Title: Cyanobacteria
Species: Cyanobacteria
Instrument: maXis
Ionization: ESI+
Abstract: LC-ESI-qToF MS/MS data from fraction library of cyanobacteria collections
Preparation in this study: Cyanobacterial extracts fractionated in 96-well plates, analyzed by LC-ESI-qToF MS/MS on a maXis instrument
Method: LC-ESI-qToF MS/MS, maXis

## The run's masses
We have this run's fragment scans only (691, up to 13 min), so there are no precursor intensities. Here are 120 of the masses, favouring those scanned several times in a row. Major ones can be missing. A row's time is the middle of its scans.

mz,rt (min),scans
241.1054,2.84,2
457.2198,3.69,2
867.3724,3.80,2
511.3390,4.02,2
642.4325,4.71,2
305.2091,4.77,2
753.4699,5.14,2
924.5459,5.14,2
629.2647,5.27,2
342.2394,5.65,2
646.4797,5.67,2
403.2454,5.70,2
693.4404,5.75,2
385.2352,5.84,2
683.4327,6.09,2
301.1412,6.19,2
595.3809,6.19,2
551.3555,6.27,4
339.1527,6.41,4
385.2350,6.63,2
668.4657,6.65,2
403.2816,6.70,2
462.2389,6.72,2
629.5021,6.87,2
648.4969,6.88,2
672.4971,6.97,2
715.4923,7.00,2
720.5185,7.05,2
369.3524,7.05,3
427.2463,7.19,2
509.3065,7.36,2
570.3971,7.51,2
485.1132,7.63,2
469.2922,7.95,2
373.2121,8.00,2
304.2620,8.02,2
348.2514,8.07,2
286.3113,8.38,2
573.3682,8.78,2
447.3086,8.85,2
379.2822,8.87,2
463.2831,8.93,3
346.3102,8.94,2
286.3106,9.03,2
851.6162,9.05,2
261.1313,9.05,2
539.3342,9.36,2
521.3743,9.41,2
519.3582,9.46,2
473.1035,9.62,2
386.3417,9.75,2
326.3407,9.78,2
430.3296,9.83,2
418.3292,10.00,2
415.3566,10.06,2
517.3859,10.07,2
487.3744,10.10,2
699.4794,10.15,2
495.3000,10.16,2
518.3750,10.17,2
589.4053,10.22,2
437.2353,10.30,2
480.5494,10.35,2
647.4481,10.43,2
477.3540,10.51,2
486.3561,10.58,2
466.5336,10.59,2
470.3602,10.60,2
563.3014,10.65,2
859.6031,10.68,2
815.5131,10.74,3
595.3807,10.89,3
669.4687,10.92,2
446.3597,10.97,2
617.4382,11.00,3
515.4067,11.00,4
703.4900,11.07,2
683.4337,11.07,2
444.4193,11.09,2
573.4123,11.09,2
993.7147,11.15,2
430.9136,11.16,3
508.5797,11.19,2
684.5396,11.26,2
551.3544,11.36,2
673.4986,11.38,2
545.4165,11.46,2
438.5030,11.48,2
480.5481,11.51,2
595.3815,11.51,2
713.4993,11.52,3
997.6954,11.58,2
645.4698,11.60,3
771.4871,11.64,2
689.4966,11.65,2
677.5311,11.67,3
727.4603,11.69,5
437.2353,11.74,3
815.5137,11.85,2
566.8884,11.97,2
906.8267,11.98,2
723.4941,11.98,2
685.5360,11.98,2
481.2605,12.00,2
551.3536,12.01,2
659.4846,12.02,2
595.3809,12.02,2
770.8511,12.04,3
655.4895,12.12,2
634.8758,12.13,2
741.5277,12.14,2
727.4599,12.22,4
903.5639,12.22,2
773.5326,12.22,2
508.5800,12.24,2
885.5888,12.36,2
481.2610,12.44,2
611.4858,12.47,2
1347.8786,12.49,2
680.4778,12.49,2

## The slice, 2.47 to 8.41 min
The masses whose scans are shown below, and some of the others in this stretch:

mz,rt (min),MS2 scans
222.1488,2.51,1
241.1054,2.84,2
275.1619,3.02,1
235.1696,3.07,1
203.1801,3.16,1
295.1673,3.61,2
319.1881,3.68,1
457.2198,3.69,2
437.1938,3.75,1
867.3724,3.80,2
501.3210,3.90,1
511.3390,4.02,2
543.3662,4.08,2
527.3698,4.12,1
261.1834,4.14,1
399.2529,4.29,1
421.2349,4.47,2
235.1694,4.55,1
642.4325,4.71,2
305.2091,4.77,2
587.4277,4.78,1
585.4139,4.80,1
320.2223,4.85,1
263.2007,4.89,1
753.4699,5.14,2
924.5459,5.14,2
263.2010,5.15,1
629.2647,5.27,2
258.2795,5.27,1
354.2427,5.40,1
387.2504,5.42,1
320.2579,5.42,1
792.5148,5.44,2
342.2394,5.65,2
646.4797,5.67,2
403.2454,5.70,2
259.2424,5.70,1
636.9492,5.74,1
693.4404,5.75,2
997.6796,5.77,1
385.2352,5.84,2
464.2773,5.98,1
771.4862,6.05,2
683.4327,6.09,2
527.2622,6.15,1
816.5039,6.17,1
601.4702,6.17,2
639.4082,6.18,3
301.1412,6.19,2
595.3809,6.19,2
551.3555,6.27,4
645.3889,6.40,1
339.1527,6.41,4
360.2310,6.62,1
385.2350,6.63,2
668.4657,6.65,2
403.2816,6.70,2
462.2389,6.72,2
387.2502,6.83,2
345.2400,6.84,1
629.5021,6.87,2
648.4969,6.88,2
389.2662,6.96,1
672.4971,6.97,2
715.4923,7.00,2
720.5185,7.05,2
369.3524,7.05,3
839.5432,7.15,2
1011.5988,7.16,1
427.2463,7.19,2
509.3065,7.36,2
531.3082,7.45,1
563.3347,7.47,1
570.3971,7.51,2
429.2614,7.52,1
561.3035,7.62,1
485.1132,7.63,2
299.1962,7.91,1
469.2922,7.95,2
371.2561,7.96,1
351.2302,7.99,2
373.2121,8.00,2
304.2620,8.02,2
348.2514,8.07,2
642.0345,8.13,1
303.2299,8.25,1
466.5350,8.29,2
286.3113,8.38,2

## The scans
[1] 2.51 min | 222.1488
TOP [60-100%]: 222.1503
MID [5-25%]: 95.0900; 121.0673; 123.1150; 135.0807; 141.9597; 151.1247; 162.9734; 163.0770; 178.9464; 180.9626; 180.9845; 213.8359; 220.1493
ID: Ion formula probably C13H20NO2+.

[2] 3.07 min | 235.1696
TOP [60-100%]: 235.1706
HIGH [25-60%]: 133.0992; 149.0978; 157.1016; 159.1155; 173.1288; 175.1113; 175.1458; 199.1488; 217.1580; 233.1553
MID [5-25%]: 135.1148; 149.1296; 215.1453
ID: Ion formula C15H23O2+; adduct and structure open.
Peak assignments: 133.0992 = C10H13+; 149.0978 = C10H13O+; 157.1016 = C12H13+; 159.1155 = C12H15+; 175.1113 = C12H15O+; 199.1488 = C15H19+; 217.1580 = C15H21O+; 235.1706 = precursor

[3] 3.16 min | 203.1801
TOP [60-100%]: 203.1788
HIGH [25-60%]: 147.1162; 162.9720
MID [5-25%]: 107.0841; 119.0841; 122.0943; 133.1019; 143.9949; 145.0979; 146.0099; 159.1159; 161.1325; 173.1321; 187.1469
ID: Ion formula probably C15H23+.

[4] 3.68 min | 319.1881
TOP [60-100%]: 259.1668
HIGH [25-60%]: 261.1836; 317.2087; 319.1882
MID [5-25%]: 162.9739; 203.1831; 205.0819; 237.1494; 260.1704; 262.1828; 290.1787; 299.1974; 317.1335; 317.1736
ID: Ion formula probably C17H28NaO4+.
Peak assignments: 205.0819 = C10H14NaO3+; 237.1494 = C14H21O3+; 259.1668 = C15H24NaO2+; 319.1882 = precursor

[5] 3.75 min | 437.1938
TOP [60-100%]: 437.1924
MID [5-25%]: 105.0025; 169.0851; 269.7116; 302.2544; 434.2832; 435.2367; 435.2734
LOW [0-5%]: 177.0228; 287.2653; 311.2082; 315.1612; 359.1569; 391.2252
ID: Ion formula probably C24H30NaO6+. This ion alone may not settle the call.

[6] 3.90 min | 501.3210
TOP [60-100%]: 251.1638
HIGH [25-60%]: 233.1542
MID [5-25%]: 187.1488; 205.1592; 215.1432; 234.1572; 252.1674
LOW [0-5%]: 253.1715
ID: Ion formula C30H45O6+; adduct and structure open.
Peak assignments: 187.1488 = C14H19+; 205.1592 = C14H21O+; 215.1432 = C15H19O+; 233.1542 = C15H21O2+; 251.1638 = C15H23O3+

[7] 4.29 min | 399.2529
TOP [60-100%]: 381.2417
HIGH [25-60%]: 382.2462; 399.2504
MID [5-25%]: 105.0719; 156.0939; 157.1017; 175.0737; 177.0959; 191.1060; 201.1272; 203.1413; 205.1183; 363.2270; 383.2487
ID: Ion formula probably C25H35O4+.
Peak assignments: 157.1017 = C12H13+; 175.0737 = C11H11O2+; 191.1060 = C12H15O2+; 201.1272 = C14H17O+; 203.1413 = C14H19O+; 381.2417 = C25H33O3+; 399.2504 = precursor

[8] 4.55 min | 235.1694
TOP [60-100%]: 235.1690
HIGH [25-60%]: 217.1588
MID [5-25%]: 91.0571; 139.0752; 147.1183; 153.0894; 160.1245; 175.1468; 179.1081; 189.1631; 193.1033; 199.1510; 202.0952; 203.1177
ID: Ion formula C15H23O2+; adduct and structure open.

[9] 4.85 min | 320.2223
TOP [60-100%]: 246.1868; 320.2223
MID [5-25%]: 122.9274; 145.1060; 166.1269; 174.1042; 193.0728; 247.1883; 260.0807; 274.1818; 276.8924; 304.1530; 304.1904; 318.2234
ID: Ion formula probably C19H30NO3+.
Peak assignments: 246.1868 = C16H24NO+; 274.1818 = C17H24NO2+; 304.1904 = C18H26NO3+; 320.2223 = precursor

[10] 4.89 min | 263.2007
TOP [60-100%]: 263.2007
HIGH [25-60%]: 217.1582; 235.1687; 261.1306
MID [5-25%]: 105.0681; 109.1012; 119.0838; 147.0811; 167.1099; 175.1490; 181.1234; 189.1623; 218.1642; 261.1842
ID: Ion formula probably C17H27O2+.
Peak assignments: 105.0681 = C8H9+; 109.1012 = C8H13+; 119.0838 = C9H11+; 147.0811 = C10H11O+; 175.1490 = C13H19+; 181.1234 = C11H17O2+; 189.1623 = C14H21+; 217.1582 = C15H21O+; 235.1687 = C15H23O2+; 263.2007 = precursor
Possible structures for C17H26O2 [M+H]+ (probability): CCOC(=O)C=C(C)C=CC1=C(C)CCCC1(C)C: 0.15; something else: 0.85

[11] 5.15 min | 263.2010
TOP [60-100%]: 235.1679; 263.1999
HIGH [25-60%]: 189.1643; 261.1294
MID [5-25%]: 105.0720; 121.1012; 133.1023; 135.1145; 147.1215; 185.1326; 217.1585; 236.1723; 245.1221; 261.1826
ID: Ion formula probably C17H27O2+.
Peak assignments: 121.1012 = C9H13+; 133.1023 = C10H13+; 185.1326 = C14H17+; 189.1643 = C14H21+; 217.1585 = C15H21O+; 235.1679 = C15H23O2+; 263.1999 = precursor
Possible structures for C17H26O2 [M+H]+ (probability): CCOC(=O)C(C)=CCCC1(C)C2CC=C(C)C1C2: 0.13; C=C1CC(OC(=O)CC)C(C)(C)CC2=C(C)CCC12: 0.11; CCOC(=O)C(C)=CC1=C2C(C)CCC2C(C)CC1: 0.08; something else: 0.68

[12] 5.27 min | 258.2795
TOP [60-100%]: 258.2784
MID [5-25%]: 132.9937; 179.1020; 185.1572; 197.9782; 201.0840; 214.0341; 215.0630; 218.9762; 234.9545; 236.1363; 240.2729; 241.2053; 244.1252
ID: Ion formula probably C16H36NO+. A better scan would help confirm this.

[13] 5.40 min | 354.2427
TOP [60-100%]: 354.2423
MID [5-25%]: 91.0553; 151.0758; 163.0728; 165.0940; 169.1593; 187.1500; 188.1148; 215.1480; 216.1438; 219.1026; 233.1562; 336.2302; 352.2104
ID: Ion formula probably C23H32NO2+.

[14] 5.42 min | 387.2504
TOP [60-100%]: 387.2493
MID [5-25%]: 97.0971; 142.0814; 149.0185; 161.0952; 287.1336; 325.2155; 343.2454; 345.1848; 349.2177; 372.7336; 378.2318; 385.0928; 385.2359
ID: Ion formula C22H36NaO4+; adduct and structure open. A better scan would help confirm this.

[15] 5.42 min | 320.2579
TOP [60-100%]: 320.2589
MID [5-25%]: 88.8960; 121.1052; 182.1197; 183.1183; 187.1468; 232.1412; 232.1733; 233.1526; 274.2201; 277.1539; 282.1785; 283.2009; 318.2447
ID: Ion formula probably C20H34NO2+.

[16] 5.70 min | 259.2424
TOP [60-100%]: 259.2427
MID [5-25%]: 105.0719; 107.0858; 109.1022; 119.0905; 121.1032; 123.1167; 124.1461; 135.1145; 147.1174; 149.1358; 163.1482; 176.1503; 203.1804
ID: Ion formula probably C19H31+.

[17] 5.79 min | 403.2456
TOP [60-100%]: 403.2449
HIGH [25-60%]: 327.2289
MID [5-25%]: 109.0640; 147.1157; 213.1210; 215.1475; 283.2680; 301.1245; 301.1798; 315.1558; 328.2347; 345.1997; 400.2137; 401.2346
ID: Ion formula probably C22H36NaO5+.

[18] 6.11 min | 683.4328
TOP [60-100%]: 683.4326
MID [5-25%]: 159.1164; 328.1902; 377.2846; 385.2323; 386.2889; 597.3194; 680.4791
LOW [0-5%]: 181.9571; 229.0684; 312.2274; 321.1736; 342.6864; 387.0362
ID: Ion formula probably C35H64NaO11+. This ion alone may not settle the call.

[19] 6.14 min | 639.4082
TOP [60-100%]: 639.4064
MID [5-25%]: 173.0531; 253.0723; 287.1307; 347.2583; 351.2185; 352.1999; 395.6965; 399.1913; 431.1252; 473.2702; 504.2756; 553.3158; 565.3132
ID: Ion formula probably C33H60NaO10+. This ion alone may not settle the call.

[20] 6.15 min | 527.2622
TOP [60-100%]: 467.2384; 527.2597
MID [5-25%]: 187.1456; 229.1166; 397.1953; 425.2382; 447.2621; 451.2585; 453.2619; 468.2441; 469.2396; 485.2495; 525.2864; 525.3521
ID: Ion formula probably C28H40NaO8+.
Peak assignments: 397.1953 = C22H30NaO5+; 453.2619 = C26H38NaO5+; 467.2384 = C26H36NaO6+; 485.2495 = C26H38NaO7+; 527.2597 = precursor

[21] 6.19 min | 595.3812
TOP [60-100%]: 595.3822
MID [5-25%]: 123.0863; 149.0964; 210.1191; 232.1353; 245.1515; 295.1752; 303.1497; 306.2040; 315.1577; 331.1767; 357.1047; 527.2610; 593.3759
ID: Ion formula probably C31H56NaO9+. This ion alone may not settle the call.

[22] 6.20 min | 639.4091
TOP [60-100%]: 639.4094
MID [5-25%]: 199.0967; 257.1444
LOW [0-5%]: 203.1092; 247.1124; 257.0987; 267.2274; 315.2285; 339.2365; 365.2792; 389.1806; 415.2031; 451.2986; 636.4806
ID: Ion formula probably C33H60NaO10+. This ion alone may not settle the call.
Peak assignments: 199.0967 = C10H15O4+; 267.2274 = C15H32NaO2+; 339.2365 = C16H35O7+; 451.2986 = C24H44NaO6+; 639.4094 = precursor

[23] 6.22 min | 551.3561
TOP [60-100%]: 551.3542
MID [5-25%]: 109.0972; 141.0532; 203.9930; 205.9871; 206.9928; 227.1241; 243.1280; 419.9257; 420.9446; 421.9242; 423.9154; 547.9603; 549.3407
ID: Ion formula probably C29H52NaO8+. This ion alone may not settle the call.

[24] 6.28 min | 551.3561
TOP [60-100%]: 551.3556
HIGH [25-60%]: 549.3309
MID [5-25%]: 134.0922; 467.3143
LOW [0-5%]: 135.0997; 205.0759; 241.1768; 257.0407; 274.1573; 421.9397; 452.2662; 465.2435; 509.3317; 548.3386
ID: Ion formula probably C29H52NaO8+. This ion alone may not settle the call.

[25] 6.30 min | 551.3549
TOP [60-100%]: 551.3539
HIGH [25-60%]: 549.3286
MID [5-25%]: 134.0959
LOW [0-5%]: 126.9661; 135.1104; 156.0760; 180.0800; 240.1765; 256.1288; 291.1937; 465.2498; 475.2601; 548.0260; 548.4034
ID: Ion formula probably C29H52NaO8+. This ion alone may not settle the call.

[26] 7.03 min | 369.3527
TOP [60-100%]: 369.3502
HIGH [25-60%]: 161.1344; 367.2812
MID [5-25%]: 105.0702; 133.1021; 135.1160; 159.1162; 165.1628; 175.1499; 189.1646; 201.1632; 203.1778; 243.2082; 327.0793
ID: Ion formula probably C27H45+.

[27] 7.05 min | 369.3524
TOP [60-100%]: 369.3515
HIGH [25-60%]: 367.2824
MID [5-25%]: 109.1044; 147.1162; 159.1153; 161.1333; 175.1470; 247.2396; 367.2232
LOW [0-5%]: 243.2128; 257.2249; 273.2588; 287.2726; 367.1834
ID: Ion formula probably C27H45+.

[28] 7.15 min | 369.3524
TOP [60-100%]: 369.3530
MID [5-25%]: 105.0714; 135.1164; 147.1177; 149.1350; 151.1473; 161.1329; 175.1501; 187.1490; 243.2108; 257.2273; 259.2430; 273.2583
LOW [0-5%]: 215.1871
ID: Ion formula probably C27H45+. Class: Steroids and steroid derivatives.
Peak assignments: 105.0714 = C8H9+; 135.1164 = C10H15+; 147.1177 = C11H15+; 151.1473 = C11H19+; 161.1329 = C12H17+; 175.1501 = C13H19+; 187.1490 = C14H19+; 243.2108 = C18H27+; 257.2273 = C19H29+; 259.2430 = C19H31+; 273.2583 = C20H33+; 369.3530 = precursor

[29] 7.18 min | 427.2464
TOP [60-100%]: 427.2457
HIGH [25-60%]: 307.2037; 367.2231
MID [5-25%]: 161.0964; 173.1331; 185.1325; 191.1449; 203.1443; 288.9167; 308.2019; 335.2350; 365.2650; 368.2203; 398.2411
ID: Ion formula probably C24H36NaO5+. A better scan would help confirm this.
Peak assignments: 161.0964 = C11H13O+; 173.1331 = C13H17+; 185.1325 = C14H17+; 191.1449 = C13H19O+; 203.1443 = C14H19O+; 367.2231 = C22H32NaO3+; 427.2457 = precursor

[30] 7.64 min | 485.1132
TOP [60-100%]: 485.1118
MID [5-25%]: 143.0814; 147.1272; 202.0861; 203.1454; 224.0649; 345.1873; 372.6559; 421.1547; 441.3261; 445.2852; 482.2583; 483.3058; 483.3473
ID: Ion formula probably C23H21F3N2NaO3S+. This ion alone may not settle the call.

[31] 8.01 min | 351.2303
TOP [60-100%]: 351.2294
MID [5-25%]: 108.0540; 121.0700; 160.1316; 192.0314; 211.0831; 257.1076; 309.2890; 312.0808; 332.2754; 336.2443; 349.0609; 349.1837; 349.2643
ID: Ion formula probably C22H32NaO2+. This ion alone may not settle the call.

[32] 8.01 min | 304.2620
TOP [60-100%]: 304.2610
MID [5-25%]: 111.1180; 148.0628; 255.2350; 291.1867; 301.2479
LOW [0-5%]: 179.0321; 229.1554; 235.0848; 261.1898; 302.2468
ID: Ion formula probably C18H35NNaO+. This ion alone may not settle the call.

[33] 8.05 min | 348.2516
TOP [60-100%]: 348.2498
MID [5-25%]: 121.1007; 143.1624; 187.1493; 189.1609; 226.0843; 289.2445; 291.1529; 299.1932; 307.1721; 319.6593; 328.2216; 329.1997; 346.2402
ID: Ion formula probably C21H34NO3+.

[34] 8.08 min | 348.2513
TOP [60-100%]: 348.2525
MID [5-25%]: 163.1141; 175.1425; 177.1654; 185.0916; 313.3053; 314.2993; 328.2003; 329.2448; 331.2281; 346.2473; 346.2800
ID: Ion formula probably C21H34NO3+.

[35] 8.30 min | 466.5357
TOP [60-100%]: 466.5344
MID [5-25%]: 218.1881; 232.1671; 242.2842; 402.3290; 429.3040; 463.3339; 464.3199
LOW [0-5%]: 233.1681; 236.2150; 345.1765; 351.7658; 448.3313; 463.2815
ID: Ion formula probably C32H68N+.

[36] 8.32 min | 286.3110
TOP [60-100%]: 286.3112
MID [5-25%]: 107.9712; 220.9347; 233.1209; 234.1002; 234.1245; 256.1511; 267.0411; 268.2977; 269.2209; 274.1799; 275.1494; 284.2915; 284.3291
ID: Ion formula probably C18H40NO+. A better scan would help confirm this.

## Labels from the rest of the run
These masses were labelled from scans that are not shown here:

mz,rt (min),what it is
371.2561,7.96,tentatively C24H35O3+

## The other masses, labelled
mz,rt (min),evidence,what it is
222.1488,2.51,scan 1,tentatively C13H20NO2+
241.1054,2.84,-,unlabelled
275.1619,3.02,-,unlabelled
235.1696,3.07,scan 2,C15H23O2+
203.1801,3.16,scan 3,tentatively C15H23+
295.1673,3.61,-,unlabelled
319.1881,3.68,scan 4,tentatively C17H28NaO4+
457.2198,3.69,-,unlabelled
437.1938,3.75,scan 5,tentatively C24H30NaO6+
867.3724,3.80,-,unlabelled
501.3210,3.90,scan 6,C30H45O6+
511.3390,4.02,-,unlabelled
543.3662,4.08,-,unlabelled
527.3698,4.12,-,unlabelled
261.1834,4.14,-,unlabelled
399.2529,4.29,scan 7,tentatively C25H35O4+
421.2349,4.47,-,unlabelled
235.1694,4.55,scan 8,probably C15H23O2+
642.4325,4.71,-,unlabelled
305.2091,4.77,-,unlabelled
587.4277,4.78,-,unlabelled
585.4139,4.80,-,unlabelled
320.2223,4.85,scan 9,tentatively C19H30NO3+
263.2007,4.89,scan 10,tentatively C17H27O2+
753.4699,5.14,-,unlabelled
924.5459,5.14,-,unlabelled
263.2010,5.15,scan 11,tentatively C17H27O2+
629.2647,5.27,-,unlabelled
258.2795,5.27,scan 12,tentatively C16H36NO+
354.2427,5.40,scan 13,tentatively C23H32NO2+
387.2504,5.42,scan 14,probably C22H36NaO4+
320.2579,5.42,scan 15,tentatively C20H34NO2+
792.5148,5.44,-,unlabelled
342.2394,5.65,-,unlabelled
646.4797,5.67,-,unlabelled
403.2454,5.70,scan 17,tentatively C22H36NaO5+
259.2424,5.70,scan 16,tentatively C19H31+
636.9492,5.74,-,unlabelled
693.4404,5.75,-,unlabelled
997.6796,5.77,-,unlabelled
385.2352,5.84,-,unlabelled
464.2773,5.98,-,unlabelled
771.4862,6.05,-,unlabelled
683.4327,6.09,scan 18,tentatively C35H64NaO11+
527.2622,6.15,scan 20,tentatively C28H40NaO8+
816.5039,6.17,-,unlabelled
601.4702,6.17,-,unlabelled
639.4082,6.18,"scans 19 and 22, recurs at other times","tentatively C33H60NaO10+ (perhaps background, or a peak's tail)"
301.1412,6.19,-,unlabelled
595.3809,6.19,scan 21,tentatively C31H56NaO9+
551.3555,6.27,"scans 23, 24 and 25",tentatively C29H52NaO8+
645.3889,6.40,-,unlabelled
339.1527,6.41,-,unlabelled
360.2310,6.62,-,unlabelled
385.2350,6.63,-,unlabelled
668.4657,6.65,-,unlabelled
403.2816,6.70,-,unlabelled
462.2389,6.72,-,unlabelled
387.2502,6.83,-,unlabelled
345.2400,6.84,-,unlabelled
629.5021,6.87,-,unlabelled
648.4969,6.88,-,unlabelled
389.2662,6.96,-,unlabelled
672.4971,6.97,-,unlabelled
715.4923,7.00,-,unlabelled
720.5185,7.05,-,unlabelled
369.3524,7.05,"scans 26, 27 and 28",tentatively C27H45+
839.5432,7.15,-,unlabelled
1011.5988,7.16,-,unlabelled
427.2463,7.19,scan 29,tentatively C24H36NaO5+
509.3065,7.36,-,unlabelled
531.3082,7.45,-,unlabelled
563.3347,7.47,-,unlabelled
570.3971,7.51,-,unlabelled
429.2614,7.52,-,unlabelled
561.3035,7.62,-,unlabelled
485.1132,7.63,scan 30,tentatively C23H21F3N2NaO3S+
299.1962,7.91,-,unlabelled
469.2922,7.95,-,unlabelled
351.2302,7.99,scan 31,tentatively C22H32NaO2+
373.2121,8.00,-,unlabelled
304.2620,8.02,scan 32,tentatively C18H35NNaO+
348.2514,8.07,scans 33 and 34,tentatively C21H34NO3+
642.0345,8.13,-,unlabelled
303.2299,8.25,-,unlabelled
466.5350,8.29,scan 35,tentatively C32H68N+
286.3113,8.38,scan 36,tentatively C18H40NO+